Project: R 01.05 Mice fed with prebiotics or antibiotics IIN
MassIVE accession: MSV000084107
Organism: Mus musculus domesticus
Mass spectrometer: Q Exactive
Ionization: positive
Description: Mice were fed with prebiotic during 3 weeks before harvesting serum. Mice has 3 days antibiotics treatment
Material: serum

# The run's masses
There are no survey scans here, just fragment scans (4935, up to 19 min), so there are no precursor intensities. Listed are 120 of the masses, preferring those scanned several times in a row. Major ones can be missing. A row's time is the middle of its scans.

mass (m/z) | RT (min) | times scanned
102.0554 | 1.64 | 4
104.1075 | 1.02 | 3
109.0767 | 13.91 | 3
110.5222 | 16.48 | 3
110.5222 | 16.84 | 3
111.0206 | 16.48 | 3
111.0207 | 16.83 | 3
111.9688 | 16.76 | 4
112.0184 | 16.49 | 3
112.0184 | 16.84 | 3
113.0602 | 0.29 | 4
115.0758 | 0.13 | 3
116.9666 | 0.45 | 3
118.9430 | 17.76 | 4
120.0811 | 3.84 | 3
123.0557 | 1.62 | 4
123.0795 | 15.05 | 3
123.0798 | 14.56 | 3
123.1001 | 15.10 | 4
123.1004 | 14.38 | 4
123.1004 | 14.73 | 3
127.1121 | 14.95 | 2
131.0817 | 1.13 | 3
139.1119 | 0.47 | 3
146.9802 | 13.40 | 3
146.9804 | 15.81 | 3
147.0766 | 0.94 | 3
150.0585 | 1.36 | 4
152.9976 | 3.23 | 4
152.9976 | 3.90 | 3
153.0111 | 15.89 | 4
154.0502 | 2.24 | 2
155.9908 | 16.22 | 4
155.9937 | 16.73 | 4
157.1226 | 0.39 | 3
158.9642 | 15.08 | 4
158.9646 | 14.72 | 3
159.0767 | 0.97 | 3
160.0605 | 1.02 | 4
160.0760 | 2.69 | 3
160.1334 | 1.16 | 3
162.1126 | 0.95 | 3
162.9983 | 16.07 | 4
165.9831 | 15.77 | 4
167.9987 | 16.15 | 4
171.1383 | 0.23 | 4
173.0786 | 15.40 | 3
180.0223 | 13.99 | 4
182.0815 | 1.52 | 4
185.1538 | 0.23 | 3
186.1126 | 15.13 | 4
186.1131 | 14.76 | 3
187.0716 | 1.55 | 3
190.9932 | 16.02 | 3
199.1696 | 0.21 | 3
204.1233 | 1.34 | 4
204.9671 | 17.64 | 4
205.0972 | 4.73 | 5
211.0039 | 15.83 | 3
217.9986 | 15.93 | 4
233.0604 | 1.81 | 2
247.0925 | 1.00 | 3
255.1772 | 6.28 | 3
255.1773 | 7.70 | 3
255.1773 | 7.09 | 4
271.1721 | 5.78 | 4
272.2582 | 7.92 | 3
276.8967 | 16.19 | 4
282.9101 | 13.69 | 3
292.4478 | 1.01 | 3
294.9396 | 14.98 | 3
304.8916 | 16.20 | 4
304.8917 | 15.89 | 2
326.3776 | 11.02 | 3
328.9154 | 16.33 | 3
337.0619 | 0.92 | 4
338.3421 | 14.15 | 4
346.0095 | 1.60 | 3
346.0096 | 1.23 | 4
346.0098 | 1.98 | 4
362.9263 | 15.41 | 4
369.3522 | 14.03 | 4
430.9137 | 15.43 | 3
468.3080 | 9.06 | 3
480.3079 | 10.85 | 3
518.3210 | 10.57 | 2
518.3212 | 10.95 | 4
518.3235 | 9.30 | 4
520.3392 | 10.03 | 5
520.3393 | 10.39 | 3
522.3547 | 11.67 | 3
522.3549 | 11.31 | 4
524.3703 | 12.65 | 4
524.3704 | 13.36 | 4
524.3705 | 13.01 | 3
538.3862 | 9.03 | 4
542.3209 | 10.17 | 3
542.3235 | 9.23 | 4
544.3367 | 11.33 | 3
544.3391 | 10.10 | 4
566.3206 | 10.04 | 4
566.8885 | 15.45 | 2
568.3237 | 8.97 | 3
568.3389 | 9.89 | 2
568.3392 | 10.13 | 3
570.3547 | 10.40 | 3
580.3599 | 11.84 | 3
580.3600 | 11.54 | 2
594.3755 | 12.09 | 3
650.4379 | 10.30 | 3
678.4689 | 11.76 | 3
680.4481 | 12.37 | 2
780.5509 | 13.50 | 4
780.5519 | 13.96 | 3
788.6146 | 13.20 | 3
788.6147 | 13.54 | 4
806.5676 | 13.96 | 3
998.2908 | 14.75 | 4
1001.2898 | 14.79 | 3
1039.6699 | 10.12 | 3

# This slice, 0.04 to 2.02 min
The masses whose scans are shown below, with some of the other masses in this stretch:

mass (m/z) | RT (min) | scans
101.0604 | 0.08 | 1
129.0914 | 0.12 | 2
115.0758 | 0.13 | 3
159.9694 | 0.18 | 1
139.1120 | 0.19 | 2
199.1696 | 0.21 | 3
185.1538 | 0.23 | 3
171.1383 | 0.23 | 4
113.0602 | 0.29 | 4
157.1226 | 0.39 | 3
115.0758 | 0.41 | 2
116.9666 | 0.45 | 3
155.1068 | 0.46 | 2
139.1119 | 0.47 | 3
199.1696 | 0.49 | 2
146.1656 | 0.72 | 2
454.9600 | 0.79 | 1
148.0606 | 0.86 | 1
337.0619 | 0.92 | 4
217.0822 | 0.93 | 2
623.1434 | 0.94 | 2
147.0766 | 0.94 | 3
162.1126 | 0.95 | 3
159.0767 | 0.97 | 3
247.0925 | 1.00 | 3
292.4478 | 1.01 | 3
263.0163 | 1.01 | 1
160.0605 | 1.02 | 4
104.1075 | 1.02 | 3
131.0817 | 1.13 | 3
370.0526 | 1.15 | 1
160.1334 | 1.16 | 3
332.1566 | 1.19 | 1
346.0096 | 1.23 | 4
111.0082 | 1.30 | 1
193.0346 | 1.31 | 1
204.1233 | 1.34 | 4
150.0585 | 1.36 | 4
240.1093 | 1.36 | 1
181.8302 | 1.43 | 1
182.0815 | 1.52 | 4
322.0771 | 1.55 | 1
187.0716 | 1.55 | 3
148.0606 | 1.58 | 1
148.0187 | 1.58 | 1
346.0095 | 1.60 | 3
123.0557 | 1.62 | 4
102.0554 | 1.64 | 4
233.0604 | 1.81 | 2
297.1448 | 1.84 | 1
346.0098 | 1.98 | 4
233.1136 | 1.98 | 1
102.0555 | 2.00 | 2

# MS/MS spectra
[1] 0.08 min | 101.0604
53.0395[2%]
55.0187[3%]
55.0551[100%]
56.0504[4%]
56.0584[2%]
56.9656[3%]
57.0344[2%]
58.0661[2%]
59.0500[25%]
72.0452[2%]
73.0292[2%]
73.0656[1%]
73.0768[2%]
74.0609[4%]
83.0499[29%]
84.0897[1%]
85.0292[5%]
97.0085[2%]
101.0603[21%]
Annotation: C5H9O2+; most likely C5H8O2 as [M+H]+. No structure assigned. Confidence 0.95. Class: Lactones.
Ranked candidates for C5H8O2 [M+H]+: 5-valerolactone, O=C1CCCCO1, p=0.24 | pent-2-enoic acid, CCC=CC(=O)O, p=0.09 | 4-ethyloxetan-2-one, CCC1CC(=O)O1, p=0.05 | none of these, p=0.62
Peak formulas, by exact mass: 55.0551 C4H7+ (loss of CH2O2) | 59.0500 C3H7O+ (loss of C2H2O) | 83.0499 C5H7O+ (loss of H2O) | 85.0292 C4H5O2+ (loss of CH4) | 101.0603 precursor

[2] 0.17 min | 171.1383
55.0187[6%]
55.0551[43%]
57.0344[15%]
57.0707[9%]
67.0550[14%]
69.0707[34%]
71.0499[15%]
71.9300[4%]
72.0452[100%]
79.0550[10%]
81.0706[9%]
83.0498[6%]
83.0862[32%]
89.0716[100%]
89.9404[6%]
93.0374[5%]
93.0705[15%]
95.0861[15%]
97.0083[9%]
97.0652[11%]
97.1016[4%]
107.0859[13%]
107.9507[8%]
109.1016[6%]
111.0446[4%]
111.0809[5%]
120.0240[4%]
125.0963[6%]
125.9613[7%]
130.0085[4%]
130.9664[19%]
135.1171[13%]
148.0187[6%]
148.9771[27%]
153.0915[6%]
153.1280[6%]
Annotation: C10H19O2+; most likely C10H18O2 as [M+H]+. No structure assigned.

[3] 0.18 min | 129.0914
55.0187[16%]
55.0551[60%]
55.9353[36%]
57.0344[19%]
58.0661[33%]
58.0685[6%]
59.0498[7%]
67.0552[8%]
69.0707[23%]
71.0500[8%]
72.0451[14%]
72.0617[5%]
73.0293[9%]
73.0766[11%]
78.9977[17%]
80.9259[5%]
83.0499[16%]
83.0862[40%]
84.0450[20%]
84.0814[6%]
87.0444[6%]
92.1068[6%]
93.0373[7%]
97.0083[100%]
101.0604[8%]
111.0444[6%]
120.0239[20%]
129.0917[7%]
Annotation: C7H13O2+; most likely C7H12O2 as [M+H]+. No structure assigned.

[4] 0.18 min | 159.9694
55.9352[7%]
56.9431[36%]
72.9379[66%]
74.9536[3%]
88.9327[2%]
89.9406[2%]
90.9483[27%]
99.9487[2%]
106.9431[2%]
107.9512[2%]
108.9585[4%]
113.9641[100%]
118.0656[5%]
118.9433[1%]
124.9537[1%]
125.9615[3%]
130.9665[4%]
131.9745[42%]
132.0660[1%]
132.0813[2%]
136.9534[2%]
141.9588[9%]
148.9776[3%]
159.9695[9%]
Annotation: Reads as inorganic or metal-containing ion. Confidence 0.80.

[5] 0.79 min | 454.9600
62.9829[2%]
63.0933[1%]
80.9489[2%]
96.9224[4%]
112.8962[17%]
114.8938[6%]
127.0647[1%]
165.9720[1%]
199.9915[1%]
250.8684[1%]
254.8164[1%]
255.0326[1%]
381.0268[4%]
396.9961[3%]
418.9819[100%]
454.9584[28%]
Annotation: Reads as inorganic or metal-containing ion. Confidence 0.80.

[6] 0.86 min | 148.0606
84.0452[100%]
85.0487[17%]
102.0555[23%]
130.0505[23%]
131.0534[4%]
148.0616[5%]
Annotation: [M+H]+ of glutamic acid (C5H9NO4); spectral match. NC(CCC(=O)O)C(=O)O. Class: Carboxylic acids and derivatives.
Peak formulas, by exact mass: 84.0452 C4H6NO+ (loss of CH2O2 + H2O) | 102.0555 C4H8NO2+ (loss of CH2O2) | 130.0505 C5H8NO3+ (loss of H2O) | 148.0616 precursor

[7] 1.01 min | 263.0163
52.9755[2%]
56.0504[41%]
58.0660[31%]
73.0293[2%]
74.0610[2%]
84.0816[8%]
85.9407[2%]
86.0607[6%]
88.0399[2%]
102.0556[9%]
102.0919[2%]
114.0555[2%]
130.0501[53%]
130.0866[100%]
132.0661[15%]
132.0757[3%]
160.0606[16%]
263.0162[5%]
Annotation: No confident formula. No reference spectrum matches.

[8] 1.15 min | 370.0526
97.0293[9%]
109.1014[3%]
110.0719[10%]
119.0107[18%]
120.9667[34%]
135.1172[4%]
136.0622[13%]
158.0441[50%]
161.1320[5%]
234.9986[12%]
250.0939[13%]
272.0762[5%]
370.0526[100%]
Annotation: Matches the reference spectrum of adenosine 5'-monophosphate. Formula C10H14N5O7P, ion [M+Na]+, structure Nc1ncnc2c1ncn2C1OC(COP(=O)(O)O)C(O)C1O. Class: Nucleosides, nucleotides, and analogues / Purine nucleotides.
Peak formulas, by exact mass: 97.0293 C5H5O2+ | 119.0107 C5H4NaO2+ | 136.0622 C5H6N5+ protonated adenine | 158.0441 C5H5N5Na+ | 370.0526 precursor

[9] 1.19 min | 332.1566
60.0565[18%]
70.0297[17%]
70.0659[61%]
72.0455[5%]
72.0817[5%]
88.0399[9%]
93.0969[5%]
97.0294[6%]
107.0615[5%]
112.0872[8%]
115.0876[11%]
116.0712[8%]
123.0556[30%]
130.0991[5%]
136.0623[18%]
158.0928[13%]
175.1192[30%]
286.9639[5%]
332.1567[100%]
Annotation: No confident formula. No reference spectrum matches.

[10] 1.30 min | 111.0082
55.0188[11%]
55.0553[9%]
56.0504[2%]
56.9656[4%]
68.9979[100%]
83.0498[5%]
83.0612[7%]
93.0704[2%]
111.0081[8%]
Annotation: Neutral losses: C2H2O to 68.9979. Ranked ion formulas (unconfirmed): C5H3O3+, score 0.60. Under C5H3O3+: peaks explained: 68.9979 C3HO2+, 55.0188 C3H3O+. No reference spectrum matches.

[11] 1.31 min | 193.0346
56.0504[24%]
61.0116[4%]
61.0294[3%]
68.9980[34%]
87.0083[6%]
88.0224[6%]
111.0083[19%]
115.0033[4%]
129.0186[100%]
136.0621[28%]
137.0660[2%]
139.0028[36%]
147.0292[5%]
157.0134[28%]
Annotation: Likely Citric acid, O=C(O)CC(O)(CC(=O)O)C(=O)O (C6H8O7, [M+H]+). Confidence 0.72. Class: Carboxylic acids and derivatives.
Ranked candidates for C6H8O7 [M+H]+: Citric acid, O=C(O)CC(O)(CC(=O)O)C(=O)O, p=0.72 | 2-[(3R)-3,5,5-trihydroxy-2-oxooxolan-3-yl]acetic acid, O=C(O)CC1(O)CC(O)(O)OC1=O, p=0.09 | 2-(dioxiran-3-ylmethyl)-2-hydroxybutanedioic acid, O=C(O)CC(O)(CC1OO1)C(=O)O, p=0.09 | none of these, p=0.10
Peak formulas, by exact mass: 68.9980 C3HO2+ | 87.0083 C3H3O3+ | 111.0083 C5H3O3+ | 129.0186 C5H5O4+ (loss of CH2O2 + H2O) | 147.0292 C5H7O5+ (loss of CH2O2) | 157.0134 C6H5O5+ (loss of 2 H2O)

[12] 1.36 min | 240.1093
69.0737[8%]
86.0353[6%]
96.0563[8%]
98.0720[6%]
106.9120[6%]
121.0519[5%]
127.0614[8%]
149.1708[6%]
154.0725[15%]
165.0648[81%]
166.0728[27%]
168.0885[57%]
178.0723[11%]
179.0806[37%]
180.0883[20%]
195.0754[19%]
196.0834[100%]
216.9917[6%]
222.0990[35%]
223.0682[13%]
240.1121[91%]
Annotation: [M+H]+, C9H13N5O3, CC(O)C(O)C1=Nc2c(O)nc(=N)[nH]c2NC1, Dihydrobiopterin [level 2]. Compound class: Pteridines and derivatives.
Peak formulas, by exact mass: 127.0614 C4H7N4O+ | 154.0725 C5H8N5O+ (loss of C4H6O2) | 165.0648 C6H7N5O+• | 166.0728 C6H8N5O+ (piece *C1=Nc2c(O)nc(=N)[nH]c2NC1) | 168.0885 C6H10N5O+ (loss of C3H4O2) | 178.0723 C7H8N5O+ (loss of C2H6O2) | 179.0806 C7H9N5O+• | 180.0883 C7H10N5O+ (loss of C2H4O2) | 195.0754 C7H9N5O2+• | 196.0834 C7H10N5O2+ (loss of C2H4O) | 222.0990 C9H12N5O2+ (loss of H2O) | 240.1121 precursor

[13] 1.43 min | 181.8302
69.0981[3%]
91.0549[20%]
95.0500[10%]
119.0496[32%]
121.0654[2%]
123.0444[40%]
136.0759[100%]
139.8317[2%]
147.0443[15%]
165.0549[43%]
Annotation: No confident formula. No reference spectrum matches.

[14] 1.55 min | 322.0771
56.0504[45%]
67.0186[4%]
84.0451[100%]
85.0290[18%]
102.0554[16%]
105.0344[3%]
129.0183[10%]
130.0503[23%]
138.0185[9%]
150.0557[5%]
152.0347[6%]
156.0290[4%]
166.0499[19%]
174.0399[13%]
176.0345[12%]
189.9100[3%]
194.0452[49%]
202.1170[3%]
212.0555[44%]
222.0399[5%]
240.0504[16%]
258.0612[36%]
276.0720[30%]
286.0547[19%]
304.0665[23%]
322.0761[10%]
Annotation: C11H16NO10+; most likely C11H15NO10 as [M+H]+. No structure assigned. Confidence 0.96. Class: Carboxylic acids and derivatives.
Peak formulas, by exact mass: 56.0504 C3H6N+ | 67.0186 C4H3O+ | 84.0451 C4H6NO+ | 85.0290 C4H5O2+ | 102.0554 C4H8NO2+ | 129.0183 C5H5O4+ | 130.0503 C5H8NO3+ | 138.0185 C6H4NO3+ | 150.0557 C8H8NO2+ | 152.0347 C7H6NO3+ | 166.0499 C8H8NO3+ | 174.0399 C6H8NO5+ | 176.0345 C9H6NO3+ | 194.0452 C9H8NO4+ | 212.0555 C9H10NO5+ | 222.0399 C10H8NO5+ | 240.0504 C10H10NO6+ | 258.0612 C10H12NO7+ (loss of CH2O2 + H2O) | 276.0720 C10H14NO8+ (loss of CH2O2) | 304.0665 C11H14NO9+ (loss of H2O) | 322.0761 precursor

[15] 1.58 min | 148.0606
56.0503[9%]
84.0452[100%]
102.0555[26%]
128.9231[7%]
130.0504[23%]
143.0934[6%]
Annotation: Ion formula C5H10NO4+; adduct and structure open. Confidence 1.00. Class: Carboxylic acids and derivatives.
Peak formulas, by exact mass: 56.0503 C3H6N+ (loss of C2H4O4) | 84.0452 C4H6NO+ (loss of CH2O2 + H2O) | 102.0555 C4H8NO2+ (loss of CH2O2) | 130.0504 C5H8NO3+ (loss of H2O)

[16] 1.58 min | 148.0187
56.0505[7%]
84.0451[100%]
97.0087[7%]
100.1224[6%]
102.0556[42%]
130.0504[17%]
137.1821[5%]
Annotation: No confident formula. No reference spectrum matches.

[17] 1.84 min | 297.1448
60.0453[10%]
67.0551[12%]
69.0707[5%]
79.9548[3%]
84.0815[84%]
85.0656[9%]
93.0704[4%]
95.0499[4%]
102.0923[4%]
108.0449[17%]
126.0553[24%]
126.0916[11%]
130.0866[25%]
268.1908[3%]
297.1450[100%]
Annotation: Ion formula C14H21N2O5+; adduct and structure open. Confidence 1.00. Class: Carboxylic acids and derivatives.
Ranked candidates: CC(=O)NC(CCCC[n+]1ccc(CO)c(O)c1)C(=O)O as [M]+, p=0.10 | CC(=O)NC(CCCC[n+]1cc(O)cc(CO)c1)C(=O)O as [M]+, p=0.08 | CC(=O)NC(CCCC[n+]1cc([O-])ccc1CO)C(=O)O as [M]+, p=0.07 | none of these, p=0.75
Peak formulas, by exact mass: 60.0453 C2H6NO+ | 67.0551 C5H7+ | 69.0707 C5H9+ | 84.0815 C5H10N+ | 85.0656 C5H9O+ | 93.0704 C7H9+ | 95.0499 C6H7O+ | 102.0923 C5H12NO+ | 108.0449 C6H6NO+ | 126.0553 C6H8NO2+ | 126.0916 C7H12NO+ | 130.0866 C6H12NO2+ | 297.1450 precursor

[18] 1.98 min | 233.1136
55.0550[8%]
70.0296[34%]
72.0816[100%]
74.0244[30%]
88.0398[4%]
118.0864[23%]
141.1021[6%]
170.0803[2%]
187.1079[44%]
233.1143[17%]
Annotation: C9H17N2O5+; most likely C9H16N2O5 as [M+H]+. No structure assigned. Confidence 0.98.
Ranked candidates for C9H16N2O5 [M+H]+: CC(C)C(NC(=O)CC(N)C(=O)O)C(=O)O, p=0.46 | Aspartyl-Valine, CC(C)C(NC(=O)C(N)CC(=O)O)C(=O)O, p=0.17 | none of these, p=0.37
Peak formulas, by exact mass: 55.0550 C4H7+ | 70.0296 C3H4NO+ | 72.0816 C4H10N+ | 74.0244 C2H4NO2+ | 118.0864 C5H12NO2+ | 141.1021 C7H13N2O+ (loss of C2H4O4) | 187.1079 C8H15N2O3+ (loss of CH2O2) | 233.1143 precursor

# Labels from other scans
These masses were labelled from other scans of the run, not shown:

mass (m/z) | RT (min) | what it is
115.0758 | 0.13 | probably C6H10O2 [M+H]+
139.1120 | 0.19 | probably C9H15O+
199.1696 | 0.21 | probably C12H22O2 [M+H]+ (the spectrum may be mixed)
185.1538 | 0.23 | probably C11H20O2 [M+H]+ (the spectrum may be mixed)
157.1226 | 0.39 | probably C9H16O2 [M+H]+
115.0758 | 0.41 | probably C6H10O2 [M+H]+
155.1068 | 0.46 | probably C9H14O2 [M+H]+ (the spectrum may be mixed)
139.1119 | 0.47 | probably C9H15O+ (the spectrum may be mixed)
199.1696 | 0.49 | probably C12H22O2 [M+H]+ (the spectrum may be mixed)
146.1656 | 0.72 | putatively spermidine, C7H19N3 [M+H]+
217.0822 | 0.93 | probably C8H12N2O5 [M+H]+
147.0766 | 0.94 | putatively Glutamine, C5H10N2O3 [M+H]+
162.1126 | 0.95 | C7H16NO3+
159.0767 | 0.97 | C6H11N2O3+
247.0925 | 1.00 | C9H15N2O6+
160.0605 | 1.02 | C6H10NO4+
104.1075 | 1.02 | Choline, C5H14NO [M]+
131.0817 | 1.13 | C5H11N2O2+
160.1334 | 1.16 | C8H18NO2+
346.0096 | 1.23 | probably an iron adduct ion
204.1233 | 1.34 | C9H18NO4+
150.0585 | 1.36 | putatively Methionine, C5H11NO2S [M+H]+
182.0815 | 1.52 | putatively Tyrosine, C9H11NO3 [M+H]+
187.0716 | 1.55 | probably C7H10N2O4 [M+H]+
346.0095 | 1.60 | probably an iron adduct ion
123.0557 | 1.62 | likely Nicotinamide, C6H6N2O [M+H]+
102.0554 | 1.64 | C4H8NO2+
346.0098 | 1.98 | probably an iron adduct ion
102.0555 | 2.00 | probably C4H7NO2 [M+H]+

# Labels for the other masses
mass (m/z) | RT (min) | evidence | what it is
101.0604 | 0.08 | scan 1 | probably C5H8O2 [M+H]+
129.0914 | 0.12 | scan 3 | probably C7H12O2 [M+H]+
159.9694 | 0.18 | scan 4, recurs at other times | probably an inorganic or metal-containing ion (perhaps background, or a peak's tail)
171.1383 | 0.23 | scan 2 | probably C10H18O2 [M+H]+
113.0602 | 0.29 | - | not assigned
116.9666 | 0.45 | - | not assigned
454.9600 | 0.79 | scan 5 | probably an inorganic or metal-containing ion
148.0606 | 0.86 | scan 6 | putatively glutamic acid, C5H9NO4 [M+H]+
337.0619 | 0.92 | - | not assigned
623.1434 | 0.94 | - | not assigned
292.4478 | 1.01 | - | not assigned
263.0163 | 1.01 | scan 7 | not assigned
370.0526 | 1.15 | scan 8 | putatively adenosine 5'-monophosphate, C10H14N5O7P [M+Na]+
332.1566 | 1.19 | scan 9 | not assigned
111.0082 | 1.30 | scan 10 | not assigned
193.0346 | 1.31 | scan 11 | likely Citric acid, C6H8O7 [M+H]+
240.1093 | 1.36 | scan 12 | putatively Dihydrobiopterin, C9H13N5O3 [M+H]+
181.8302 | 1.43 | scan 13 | not assigned
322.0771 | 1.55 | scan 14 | probably C11H15NO10 [M+H]+
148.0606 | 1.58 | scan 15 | C5H10NO4+
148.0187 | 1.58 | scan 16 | not assigned
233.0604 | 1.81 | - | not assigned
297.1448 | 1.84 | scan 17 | C14H21N2O5+
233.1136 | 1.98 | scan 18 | probably C9H16N2O5 [M+H]+